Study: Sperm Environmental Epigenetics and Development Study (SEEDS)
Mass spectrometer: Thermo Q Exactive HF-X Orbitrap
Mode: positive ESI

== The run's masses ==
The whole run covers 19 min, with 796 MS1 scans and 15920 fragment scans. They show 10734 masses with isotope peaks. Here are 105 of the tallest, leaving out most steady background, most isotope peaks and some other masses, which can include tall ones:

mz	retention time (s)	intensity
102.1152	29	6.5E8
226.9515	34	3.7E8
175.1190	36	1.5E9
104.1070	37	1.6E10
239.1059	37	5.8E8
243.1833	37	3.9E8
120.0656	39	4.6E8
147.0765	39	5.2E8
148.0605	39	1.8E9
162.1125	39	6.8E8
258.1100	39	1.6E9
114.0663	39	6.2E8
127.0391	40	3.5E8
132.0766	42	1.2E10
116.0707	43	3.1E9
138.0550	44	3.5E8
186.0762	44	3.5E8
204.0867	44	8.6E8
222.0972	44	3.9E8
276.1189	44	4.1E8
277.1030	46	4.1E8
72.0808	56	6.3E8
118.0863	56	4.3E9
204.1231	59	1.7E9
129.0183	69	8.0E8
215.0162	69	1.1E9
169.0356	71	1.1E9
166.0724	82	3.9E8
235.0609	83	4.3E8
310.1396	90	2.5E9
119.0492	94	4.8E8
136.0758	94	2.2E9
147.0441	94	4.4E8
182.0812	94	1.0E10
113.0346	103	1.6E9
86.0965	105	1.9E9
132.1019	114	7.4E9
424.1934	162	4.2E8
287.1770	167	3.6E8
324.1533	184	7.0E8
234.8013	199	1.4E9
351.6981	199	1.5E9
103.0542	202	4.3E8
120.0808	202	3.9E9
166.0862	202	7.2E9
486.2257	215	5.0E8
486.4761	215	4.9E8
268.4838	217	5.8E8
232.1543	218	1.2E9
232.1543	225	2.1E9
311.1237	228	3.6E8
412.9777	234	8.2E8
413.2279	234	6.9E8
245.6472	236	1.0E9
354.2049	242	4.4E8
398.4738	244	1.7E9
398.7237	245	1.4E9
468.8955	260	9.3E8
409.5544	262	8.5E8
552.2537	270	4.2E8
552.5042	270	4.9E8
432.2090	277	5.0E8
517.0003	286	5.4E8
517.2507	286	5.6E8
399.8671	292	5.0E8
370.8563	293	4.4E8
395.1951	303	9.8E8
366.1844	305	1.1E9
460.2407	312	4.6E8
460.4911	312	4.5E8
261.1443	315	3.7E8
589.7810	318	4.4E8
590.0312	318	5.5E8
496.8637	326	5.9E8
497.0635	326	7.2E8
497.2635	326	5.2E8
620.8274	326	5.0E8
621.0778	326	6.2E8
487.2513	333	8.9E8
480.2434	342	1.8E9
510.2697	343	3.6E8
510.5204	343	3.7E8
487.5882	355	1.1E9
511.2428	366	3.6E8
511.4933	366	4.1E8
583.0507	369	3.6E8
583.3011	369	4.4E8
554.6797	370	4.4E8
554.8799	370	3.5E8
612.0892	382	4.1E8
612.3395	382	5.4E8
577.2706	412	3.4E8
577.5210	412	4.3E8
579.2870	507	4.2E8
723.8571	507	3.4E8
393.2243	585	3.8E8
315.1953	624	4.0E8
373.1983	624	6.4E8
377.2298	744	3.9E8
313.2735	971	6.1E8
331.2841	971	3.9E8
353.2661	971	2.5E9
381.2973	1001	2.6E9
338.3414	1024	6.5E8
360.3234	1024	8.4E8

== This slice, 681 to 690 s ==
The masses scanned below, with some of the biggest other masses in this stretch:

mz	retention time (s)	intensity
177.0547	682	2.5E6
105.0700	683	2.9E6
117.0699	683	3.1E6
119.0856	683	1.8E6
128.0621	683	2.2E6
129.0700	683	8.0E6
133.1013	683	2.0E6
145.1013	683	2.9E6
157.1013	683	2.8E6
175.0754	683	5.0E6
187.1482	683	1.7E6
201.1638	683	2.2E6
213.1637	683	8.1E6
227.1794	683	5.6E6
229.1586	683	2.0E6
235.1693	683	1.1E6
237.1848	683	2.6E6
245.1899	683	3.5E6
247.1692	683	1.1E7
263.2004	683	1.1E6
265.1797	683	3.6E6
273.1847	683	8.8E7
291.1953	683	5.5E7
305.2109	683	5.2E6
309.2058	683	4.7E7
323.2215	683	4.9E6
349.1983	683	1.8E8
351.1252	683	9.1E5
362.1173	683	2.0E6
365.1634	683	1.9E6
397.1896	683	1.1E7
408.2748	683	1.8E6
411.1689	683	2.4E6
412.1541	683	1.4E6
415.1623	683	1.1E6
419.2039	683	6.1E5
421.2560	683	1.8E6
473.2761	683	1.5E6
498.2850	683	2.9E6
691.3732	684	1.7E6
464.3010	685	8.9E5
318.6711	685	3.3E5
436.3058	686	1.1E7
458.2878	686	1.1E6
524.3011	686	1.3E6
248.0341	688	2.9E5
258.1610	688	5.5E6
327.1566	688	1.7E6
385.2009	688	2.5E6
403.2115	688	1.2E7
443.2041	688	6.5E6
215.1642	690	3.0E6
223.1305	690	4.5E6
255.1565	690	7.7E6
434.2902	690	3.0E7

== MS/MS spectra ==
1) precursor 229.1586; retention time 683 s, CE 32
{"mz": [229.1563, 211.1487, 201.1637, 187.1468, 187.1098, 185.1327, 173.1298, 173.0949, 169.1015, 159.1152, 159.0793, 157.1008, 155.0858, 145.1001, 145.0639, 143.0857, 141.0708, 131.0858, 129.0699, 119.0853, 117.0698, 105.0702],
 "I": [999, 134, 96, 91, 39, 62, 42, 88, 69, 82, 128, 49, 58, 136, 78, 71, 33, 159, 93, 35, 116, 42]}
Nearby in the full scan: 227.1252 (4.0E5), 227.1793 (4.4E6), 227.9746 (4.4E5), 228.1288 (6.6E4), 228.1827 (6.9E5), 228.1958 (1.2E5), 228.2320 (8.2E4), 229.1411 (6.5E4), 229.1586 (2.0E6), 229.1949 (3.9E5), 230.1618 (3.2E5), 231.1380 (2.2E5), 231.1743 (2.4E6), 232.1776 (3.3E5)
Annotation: Precursor loses H2O to 211.1487, CO to 201.1637. By mass alone: 169.1015 C13H13+, 157.1008 C12H13+, 155.0858 C12H11+, 143.0857 C11H11+, 131.0858 C10H11+, 129.0699 C10H9+, 119.0853 C9H11+, 117.0698 C9H9+, 105.0702 C8H9+.

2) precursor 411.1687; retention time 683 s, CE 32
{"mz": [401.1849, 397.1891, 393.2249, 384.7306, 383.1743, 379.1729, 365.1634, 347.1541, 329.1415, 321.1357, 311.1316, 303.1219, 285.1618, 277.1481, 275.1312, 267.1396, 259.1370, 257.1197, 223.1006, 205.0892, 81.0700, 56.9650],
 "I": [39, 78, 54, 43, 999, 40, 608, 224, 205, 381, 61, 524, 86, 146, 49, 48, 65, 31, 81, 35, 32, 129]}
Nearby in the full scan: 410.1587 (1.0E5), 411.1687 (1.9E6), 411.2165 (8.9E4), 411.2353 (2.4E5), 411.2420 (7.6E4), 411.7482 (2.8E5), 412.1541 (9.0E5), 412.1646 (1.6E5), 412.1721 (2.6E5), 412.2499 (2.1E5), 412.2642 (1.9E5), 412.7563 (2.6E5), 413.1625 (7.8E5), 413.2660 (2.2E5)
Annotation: Precursor loses CO to 383.1743, CH2O2 to 365.1634, CH2O2 + H2O to 347.1541.

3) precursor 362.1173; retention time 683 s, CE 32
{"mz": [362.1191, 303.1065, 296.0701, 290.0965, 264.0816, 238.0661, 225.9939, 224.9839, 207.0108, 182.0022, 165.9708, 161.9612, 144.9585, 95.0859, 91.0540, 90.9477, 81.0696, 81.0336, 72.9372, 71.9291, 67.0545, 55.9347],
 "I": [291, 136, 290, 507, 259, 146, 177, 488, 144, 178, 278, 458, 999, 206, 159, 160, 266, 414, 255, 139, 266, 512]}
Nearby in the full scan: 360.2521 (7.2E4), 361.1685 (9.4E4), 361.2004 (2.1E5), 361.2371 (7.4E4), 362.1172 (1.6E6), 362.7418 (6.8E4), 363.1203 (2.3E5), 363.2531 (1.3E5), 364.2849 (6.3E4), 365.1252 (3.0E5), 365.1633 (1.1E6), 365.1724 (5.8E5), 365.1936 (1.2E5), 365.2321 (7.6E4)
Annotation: Reads as iron adduct ion (FeC18H26O4+). Estimated probability 0.86.

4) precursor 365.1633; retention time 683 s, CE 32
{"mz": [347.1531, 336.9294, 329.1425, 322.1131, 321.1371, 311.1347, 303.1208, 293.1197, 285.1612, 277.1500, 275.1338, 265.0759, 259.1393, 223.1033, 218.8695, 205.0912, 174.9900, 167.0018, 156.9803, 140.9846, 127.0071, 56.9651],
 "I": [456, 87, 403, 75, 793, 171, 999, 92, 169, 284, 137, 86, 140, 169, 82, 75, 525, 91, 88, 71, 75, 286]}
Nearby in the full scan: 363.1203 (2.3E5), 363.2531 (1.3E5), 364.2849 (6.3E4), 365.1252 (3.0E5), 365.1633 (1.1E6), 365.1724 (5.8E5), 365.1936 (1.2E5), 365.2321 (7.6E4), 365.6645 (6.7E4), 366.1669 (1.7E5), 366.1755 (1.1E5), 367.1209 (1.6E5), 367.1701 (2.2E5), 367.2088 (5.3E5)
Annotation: Precursor loses H2O to 347.1531, 2 H2O to 329.1425. The spectrum may be mixed.

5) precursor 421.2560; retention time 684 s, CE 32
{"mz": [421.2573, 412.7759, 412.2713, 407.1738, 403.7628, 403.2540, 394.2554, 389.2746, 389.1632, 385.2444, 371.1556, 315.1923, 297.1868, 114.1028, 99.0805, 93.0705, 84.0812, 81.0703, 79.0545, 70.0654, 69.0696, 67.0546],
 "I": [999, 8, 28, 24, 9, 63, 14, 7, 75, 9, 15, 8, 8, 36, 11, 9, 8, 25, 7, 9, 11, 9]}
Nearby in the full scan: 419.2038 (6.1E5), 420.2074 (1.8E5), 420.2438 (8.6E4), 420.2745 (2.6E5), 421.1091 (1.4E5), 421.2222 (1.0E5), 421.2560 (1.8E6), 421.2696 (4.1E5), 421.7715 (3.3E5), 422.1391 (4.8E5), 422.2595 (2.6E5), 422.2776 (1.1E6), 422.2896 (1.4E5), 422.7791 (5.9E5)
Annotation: By mass alone: 114.1028 C5H12N3+, 99.0805 C6H11O+, 93.0705 C7H9+, 84.0812 C5H10N+, 81.0703 C6H9+, 79.0545 C6H7+, 70.0654 C4H8N+, 69.0696 C5H9+, 67.0546 C5H7+.

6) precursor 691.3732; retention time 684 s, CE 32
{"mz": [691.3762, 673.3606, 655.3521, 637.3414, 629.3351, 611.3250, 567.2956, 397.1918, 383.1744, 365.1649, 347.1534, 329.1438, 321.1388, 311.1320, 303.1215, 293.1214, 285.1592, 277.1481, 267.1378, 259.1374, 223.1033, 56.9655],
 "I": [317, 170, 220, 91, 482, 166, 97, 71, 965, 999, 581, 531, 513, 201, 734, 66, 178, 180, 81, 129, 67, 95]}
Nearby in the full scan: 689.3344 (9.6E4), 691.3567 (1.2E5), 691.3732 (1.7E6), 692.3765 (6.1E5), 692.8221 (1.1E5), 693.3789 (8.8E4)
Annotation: Formula C36H47FN8O5 ([M+H]+), rings plus double bonds: 17. No structure assigned.
Peaks:
  223.1033: C6H15N4O5+
  259.1374: C16H18FNO+•
  267.1378: C18H19O2+
  277.1481: C16H20FNO2+•
  303.1215: C10H16FN6O4+
  311.1320: C19H18FNO2+•
  321.1388: C23H17N2+
  329.1438: C11H19N7O5+•
  629.3351: C34H42FN8O3+ (loss of C2H6O2)
  637.3414: C36H42FN8O2+ (loss of 3 H2O)
  655.3521: C36H44FN8O3+ (loss of 2 H2O)
  673.3606: C36H46FN8O4+ (loss of H2O)
  691.3762: precursor

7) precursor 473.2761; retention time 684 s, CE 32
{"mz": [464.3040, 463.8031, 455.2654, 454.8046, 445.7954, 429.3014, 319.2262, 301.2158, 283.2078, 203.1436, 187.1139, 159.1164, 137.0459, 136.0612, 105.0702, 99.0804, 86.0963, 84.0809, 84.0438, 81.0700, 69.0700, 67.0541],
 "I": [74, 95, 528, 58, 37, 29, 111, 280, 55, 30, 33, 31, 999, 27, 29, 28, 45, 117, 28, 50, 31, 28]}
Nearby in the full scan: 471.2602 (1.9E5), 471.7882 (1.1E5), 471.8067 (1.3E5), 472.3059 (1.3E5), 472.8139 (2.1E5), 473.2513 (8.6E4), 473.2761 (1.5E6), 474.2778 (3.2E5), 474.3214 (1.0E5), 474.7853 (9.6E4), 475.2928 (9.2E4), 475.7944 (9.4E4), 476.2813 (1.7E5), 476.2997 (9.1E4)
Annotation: Precursor loses H2O to 455.2654. Formula candidates: C25H37N4O5+, score 0.61. The first would be C25H36N4O5 as [M+H]+. If C25H37N4O5+: peaks explained: 455.2654 C25H35N4O4+, 319.2262 C20H31O3+, 301.2158 C20H29O2+, 137.0459 C5H5N4O+, 86.0963 C5H12N+, 84.0809 C5H10N+, 81.0700 C6H9+.

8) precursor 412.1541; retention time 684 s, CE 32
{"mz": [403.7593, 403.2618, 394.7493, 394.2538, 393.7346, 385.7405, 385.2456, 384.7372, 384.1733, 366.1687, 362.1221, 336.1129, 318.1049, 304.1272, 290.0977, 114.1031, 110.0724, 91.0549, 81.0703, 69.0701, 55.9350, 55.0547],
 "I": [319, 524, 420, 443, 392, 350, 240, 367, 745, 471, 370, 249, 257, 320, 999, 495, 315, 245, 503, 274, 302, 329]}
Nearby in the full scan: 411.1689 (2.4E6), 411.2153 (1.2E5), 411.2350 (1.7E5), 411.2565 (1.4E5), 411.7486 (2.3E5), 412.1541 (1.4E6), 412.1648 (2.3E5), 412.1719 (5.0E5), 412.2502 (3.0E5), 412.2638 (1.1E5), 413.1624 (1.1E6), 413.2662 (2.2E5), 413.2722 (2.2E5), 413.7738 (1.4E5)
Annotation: By mass alone: 91.0549 C7H7+, 81.0703 C6H9+, 69.0701 C5H9+, 55.0547 C4H7+. The spectrum may be mixed.

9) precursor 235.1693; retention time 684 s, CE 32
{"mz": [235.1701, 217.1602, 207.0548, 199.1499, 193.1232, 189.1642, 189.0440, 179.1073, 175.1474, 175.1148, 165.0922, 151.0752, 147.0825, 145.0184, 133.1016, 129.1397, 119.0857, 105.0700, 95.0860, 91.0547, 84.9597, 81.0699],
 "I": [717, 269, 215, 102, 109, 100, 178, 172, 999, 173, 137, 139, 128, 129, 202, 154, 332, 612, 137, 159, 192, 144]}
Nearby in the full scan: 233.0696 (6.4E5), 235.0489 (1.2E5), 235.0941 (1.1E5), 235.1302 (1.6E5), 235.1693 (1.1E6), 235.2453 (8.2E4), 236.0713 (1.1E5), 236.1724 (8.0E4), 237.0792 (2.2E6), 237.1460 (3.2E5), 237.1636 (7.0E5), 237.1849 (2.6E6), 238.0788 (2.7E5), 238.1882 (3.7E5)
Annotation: Composition C15H23O2+; not identified further. Possibly formed in the source. Estimated probability 0.98.
Peaks:
  81.0699: C6H9+
  91.0547: C7H7+
  95.0860: C7H11+
  105.0700: C8H9+
  119.0857: C9H11+
  133.1016: C10H13+
  151.0752: C9H11O2+ (loss of C6H12)
  175.1474: C13H19+ (loss of C2H4O2)
  179.1073: C11H15O2+ (loss of C4H8)
  189.1642: C14H21+ (loss of CH2O2)
  193.1232: C12H17O2+ (loss of C3H6)
  235.1701: precursor

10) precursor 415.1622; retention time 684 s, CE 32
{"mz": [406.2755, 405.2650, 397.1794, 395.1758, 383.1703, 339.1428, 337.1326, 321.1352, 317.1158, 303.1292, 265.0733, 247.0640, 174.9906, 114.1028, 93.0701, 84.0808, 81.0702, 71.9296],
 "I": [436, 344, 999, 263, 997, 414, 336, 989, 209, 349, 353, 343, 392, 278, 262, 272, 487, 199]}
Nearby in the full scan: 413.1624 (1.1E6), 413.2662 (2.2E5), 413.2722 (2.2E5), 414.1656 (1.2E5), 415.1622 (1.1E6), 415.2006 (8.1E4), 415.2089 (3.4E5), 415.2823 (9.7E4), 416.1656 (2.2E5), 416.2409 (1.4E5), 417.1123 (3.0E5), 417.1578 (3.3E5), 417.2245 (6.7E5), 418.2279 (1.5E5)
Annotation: By mass alone: 114.1028 C5H12N3+, 93.0701 C7H9+, 84.0808 C5H10N+, 81.0702 C6H9+.

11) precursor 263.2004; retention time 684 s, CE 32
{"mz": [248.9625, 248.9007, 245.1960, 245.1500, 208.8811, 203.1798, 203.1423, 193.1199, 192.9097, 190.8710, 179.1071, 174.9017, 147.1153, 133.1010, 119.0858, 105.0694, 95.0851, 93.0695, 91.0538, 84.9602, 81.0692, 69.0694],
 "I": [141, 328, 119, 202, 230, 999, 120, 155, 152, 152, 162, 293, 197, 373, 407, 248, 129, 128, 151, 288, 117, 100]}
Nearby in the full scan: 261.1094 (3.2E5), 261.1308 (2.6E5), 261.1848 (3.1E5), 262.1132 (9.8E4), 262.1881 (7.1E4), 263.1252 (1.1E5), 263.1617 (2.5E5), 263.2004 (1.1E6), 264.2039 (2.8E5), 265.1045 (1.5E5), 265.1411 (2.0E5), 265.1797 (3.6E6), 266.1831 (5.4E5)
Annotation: Composition C17H27O2+; not identified further. This scan alone may not settle the call. Estimated probability 0.98.
Peaks:
  69.0694: C5H9+
  81.0692: C6H9+
  91.0538: C7H7+
  93.0695: C7H9+
  95.0851: C7H11+
  105.0694: C8H9+
  119.0858: C9H11+
  133.1010: C10H13+
  179.1071: C11H15O2+ (loss of C6H12)
  203.1423: C14H19O+ (loss of C3H8O)
  203.1798: C15H23+ (loss of C2H4O2)

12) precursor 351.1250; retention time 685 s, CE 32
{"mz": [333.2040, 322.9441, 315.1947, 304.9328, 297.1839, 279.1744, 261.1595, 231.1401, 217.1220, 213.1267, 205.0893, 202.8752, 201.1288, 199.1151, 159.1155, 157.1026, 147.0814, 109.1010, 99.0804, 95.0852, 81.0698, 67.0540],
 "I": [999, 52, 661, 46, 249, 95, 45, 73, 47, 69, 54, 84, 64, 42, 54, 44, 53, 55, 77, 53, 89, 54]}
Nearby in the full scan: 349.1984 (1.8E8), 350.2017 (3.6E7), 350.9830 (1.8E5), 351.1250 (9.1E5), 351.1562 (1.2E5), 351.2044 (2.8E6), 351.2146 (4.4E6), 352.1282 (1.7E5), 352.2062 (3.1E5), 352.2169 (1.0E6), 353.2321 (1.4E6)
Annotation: By mass alone: 109.1010 C8H13+, 99.0804 C6H11O+, 95.0852 C7H11+, 81.0698 C6H9+, 67.0540 C5H7+. The spectrum may be mixed.

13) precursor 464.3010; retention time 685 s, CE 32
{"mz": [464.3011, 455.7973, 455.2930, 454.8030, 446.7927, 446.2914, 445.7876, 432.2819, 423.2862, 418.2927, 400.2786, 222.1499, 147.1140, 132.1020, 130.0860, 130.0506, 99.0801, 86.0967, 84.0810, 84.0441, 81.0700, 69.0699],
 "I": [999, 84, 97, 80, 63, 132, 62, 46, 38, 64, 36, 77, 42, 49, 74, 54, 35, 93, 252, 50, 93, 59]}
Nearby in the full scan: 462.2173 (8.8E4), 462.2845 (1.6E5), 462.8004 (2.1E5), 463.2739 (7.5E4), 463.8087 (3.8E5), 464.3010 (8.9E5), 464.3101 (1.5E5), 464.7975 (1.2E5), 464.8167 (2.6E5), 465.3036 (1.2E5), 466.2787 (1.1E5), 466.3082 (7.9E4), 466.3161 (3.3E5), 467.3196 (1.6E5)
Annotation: Composition C26H42NO6+; not identified further. Estimated probability 0.99.
Peaks:
  69.0699: C5H9+
  81.0700: C6H9+
  84.0441: C4H6NO+
  84.0810: C5H10N+
  86.0967: C5H12N+
  99.0801: C6H11O+
  130.0506: C5H8NO3+
  130.0860: C6H12NO2+
  132.1020: C6H14NO2+
  222.1499: C13H20NO2+
  446.2914: C26H40NO5+ (loss of H2O)
  464.3011: precursor

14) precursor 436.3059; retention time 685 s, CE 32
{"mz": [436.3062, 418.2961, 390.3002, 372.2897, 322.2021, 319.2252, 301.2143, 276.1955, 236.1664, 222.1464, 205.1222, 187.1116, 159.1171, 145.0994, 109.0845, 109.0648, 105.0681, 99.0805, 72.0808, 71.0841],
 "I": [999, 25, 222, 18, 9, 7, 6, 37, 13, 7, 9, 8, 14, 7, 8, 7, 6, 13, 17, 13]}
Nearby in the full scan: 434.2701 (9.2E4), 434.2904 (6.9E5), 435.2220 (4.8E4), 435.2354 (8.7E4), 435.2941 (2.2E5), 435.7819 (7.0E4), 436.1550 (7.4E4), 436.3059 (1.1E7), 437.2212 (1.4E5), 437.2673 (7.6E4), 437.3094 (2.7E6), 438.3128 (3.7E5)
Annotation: Composition C25H42NO5+; not identified further. Estimated probability 0.99.
Peaks:
  72.0808: C4H10N+
  99.0805: C6H11O+
  159.1171: C12H15+
  205.1222: C13H17O2+
  276.1955: C17H26NO2+
  322.2021: C18H28NO4+
  372.2897: C24H38NO2+ (loss of CH2O2 + H2O)
  390.3002: C24H40NO3+ (loss of CH2O2)
  418.2961: C25H40NO4+ (loss of H2O)
  436.3062: precursor

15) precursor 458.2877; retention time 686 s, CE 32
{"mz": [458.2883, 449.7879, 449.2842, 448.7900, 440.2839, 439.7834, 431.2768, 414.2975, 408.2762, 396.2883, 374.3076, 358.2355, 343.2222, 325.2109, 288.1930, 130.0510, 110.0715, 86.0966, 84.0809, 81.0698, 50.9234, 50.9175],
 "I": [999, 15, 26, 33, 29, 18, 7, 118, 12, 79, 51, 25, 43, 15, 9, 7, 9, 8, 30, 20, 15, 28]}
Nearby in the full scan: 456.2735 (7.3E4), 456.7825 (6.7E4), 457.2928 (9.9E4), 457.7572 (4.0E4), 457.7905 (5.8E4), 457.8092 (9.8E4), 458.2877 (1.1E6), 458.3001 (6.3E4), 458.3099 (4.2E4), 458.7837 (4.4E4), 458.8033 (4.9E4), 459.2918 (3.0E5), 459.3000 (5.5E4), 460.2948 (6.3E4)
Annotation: C25H41NNaO5+; most likely C25H41NO5 as [M+Na]+. No structure assigned. Estimated probability 0.77.
Peaks:
  81.0698: C6H9+
  84.0809: C5H10N+
  86.0966: C5H12N+
  288.1930: C16H27NNaO2+
  358.2355: C20H33NNaO3+
  396.2883: C24H39NNaO2+ (loss of CH2O3)
  408.2762: C23H38NO5+ (loss of C2H3Na)
  414.2975: C24H41NNaO3+ (loss of CO2)
  431.2768: C24H40NaO5+ (loss of HCN)
  458.2883: precursor

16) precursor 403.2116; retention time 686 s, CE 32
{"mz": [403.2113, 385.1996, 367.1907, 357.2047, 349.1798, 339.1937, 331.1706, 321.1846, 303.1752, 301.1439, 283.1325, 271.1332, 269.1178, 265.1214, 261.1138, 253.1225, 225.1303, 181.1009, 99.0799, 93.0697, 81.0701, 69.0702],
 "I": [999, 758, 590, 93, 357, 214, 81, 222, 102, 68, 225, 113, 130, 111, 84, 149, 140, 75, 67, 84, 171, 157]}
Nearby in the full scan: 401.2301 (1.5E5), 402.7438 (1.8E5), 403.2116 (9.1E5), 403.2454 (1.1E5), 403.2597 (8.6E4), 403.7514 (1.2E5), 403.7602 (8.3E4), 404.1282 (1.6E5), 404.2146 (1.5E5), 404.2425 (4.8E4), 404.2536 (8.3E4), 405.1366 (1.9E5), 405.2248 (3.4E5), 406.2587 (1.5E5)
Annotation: Composition C23H31O6+; not identified further. Estimated probability 0.99.
Peaks:
  69.0702: C5H9+
  81.0701: C6H9+
  93.0697: C7H9+
  99.0799: C6H11O+
  181.1009: C14H13+
  253.1225: C17H17O2+
  269.1178: C17H17O3+
  271.1332: C17H19O3+
  283.1325: C18H19O3+
  301.1439: C18H21O4+
  303.1752: C22H23O+
  321.1846: C22H25O2+
  331.1706: C23H23O2+
  349.1798: C23H25O3+ (loss of 3 H2O)
  367.1907: C23H27O4+ (loss of 2 H2O)
  403.2113: precursor

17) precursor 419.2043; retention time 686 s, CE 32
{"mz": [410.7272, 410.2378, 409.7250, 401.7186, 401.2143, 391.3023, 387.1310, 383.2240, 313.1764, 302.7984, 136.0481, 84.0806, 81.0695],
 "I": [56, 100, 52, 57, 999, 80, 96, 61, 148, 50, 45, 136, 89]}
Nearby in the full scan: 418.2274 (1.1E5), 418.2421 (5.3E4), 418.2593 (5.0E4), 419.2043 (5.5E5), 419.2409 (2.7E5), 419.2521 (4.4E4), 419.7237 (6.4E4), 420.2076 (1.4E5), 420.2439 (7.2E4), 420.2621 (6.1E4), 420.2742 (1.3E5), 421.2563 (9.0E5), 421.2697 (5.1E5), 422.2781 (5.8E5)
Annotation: By mass alone: 84.0806 C5H10N+, 81.0695 C6H9+.

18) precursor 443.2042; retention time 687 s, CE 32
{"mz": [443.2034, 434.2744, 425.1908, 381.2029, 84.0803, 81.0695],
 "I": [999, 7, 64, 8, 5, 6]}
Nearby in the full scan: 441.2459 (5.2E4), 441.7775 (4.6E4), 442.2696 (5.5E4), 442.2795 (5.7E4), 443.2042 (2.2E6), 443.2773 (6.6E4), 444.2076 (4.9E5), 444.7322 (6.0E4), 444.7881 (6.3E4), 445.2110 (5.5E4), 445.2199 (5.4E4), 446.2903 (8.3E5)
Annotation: Composition C23H32NaO7+; not identified further. This scan alone may not settle the call.

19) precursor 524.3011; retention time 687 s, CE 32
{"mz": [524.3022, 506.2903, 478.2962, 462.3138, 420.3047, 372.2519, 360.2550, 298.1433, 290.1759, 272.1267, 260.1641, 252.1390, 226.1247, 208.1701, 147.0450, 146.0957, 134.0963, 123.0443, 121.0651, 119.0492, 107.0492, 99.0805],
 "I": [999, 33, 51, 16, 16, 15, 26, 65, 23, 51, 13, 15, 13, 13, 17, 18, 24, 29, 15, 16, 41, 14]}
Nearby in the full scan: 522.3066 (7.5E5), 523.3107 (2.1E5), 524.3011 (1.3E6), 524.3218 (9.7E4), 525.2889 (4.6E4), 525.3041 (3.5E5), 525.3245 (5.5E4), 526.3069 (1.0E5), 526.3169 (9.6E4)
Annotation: Level 4: C31H42NO6+.
Peaks:
  99.0805: C6H11O+
  107.0492: C7H7O+
  119.0492: C8H7O+
  121.0651: C8H9O+
  123.0443: C7H7O2+
  134.0963: C9H12N+
  146.0957: C10H12N+
  147.0450: C9H7O2+
  208.1701: C13H22NO+
  252.1390: C17H18NO+
  260.1641: C16H22NO2+
  272.1267: C13H20O6+•
  290.1759: C17H24NO3+
  298.1433: C18H20NO3+
  360.2550: C22H34NO3+
  478.2962: C30H40NO4+ (loss of CH2O2)
  506.2903: C31H40NO5+ (loss of H2O)
  524.3022: precursor

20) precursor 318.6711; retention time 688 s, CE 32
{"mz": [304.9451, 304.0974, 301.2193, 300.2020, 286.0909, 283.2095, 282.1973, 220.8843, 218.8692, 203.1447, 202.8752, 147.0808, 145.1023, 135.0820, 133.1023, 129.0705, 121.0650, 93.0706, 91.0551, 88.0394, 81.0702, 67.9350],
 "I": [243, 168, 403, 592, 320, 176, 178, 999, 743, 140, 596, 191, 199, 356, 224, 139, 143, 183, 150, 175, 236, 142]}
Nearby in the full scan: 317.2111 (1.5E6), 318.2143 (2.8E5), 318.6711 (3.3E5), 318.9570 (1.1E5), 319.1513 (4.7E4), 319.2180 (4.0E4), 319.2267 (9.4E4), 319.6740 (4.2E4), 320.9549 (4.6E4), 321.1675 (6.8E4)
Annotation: By mass alone: 88.0394 C3H6NO2+, 81.0702 C6H9+. The spectrum may be mixed.

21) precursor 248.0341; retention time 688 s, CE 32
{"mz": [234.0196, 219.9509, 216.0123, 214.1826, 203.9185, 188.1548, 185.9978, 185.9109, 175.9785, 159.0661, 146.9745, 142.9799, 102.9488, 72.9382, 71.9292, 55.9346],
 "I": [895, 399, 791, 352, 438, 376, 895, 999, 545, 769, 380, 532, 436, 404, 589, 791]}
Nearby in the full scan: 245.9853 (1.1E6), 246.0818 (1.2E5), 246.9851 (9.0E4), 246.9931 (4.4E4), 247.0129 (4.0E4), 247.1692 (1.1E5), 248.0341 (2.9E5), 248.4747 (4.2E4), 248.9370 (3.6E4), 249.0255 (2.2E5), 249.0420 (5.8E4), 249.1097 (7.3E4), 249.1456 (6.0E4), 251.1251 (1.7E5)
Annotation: Likely inorganic or metal-containing ion. Estimated probability 0.80.

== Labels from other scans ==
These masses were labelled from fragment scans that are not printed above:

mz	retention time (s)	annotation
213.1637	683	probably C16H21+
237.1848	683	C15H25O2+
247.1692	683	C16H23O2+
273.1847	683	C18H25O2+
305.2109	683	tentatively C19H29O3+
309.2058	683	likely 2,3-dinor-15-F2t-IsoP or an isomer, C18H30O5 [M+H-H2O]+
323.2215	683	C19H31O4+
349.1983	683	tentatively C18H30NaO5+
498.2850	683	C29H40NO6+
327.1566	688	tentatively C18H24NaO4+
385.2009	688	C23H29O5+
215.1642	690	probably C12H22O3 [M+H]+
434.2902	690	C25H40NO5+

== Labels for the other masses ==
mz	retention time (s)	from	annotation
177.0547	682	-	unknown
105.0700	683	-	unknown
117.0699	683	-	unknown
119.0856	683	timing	probably an in-source fragment of the molecule that gives 235.1693 (C15H23O2+)
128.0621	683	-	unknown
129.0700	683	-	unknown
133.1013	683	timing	probably an in-source fragment of the molecule that gives 235.1693 (C15H23O2+)
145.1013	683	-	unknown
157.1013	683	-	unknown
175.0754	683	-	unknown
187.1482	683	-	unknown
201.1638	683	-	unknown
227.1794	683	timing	probably [M+H-2H2O]+ of the molecule that gives 263.2004 (C17H26O2)
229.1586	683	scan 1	unknown
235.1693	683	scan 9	probably C15H23O2+
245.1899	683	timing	probably [M+H-H2O]+ of the molecule that gives 263.2004 (C17H26O2)
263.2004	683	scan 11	probably C17H27O2+, which with 245.1899 and 227.1794 fits [M+H]+ of C17H26O2
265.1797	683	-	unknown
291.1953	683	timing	probably [M+H-2H2O]+ of the molecule that gives 309.2058 (likely 2,3-dinor-15-F2t-IsoP or an isomer)
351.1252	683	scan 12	unknown
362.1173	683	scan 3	probably an iron adduct ion
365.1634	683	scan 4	unknown
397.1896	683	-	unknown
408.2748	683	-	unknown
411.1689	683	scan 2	unknown
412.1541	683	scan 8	unknown
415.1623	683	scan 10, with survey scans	probably an isotope peak of 413.1624
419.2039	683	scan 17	unknown
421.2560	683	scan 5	unknown
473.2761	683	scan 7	unknown
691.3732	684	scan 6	probably C36H47FN8O5 [M+H]+
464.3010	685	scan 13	C26H42NO6+
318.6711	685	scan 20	unknown
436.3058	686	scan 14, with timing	probably [M+H]+ of the molecule that gives 458.2878 (C25H41NO5)
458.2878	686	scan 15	probably C25H41NO5 [M+Na]+
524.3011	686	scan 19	C31H42NO6+
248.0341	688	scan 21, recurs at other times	probably an inorganic or metal-containing ion (perhaps background, or a peak's tail)
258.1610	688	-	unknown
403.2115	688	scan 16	C23H31O6+
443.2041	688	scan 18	probably C23H32NaO7+
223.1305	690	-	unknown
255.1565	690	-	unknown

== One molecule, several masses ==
- At 683 s, 2 masses probably come from one molecule, likely 2,3-dinor-15-F2t-IsoP or an isomer (C18H30O5): 309.2058 [M+H-H2O]+ and 291.1953 [M+H-2H2O]+.
- At 683 s, 3 masses probably come from one molecule, C17H26O2: 263.2004 [M+H]+, 245.1899 [M+H-H2O]+ and 227.1794 [M+H-2H2O]+.
- At 686 s, 2 masses probably come from one molecule, C25H41NO5: 458.2878 [M+Na]+ and 436.3058 [M+H]+.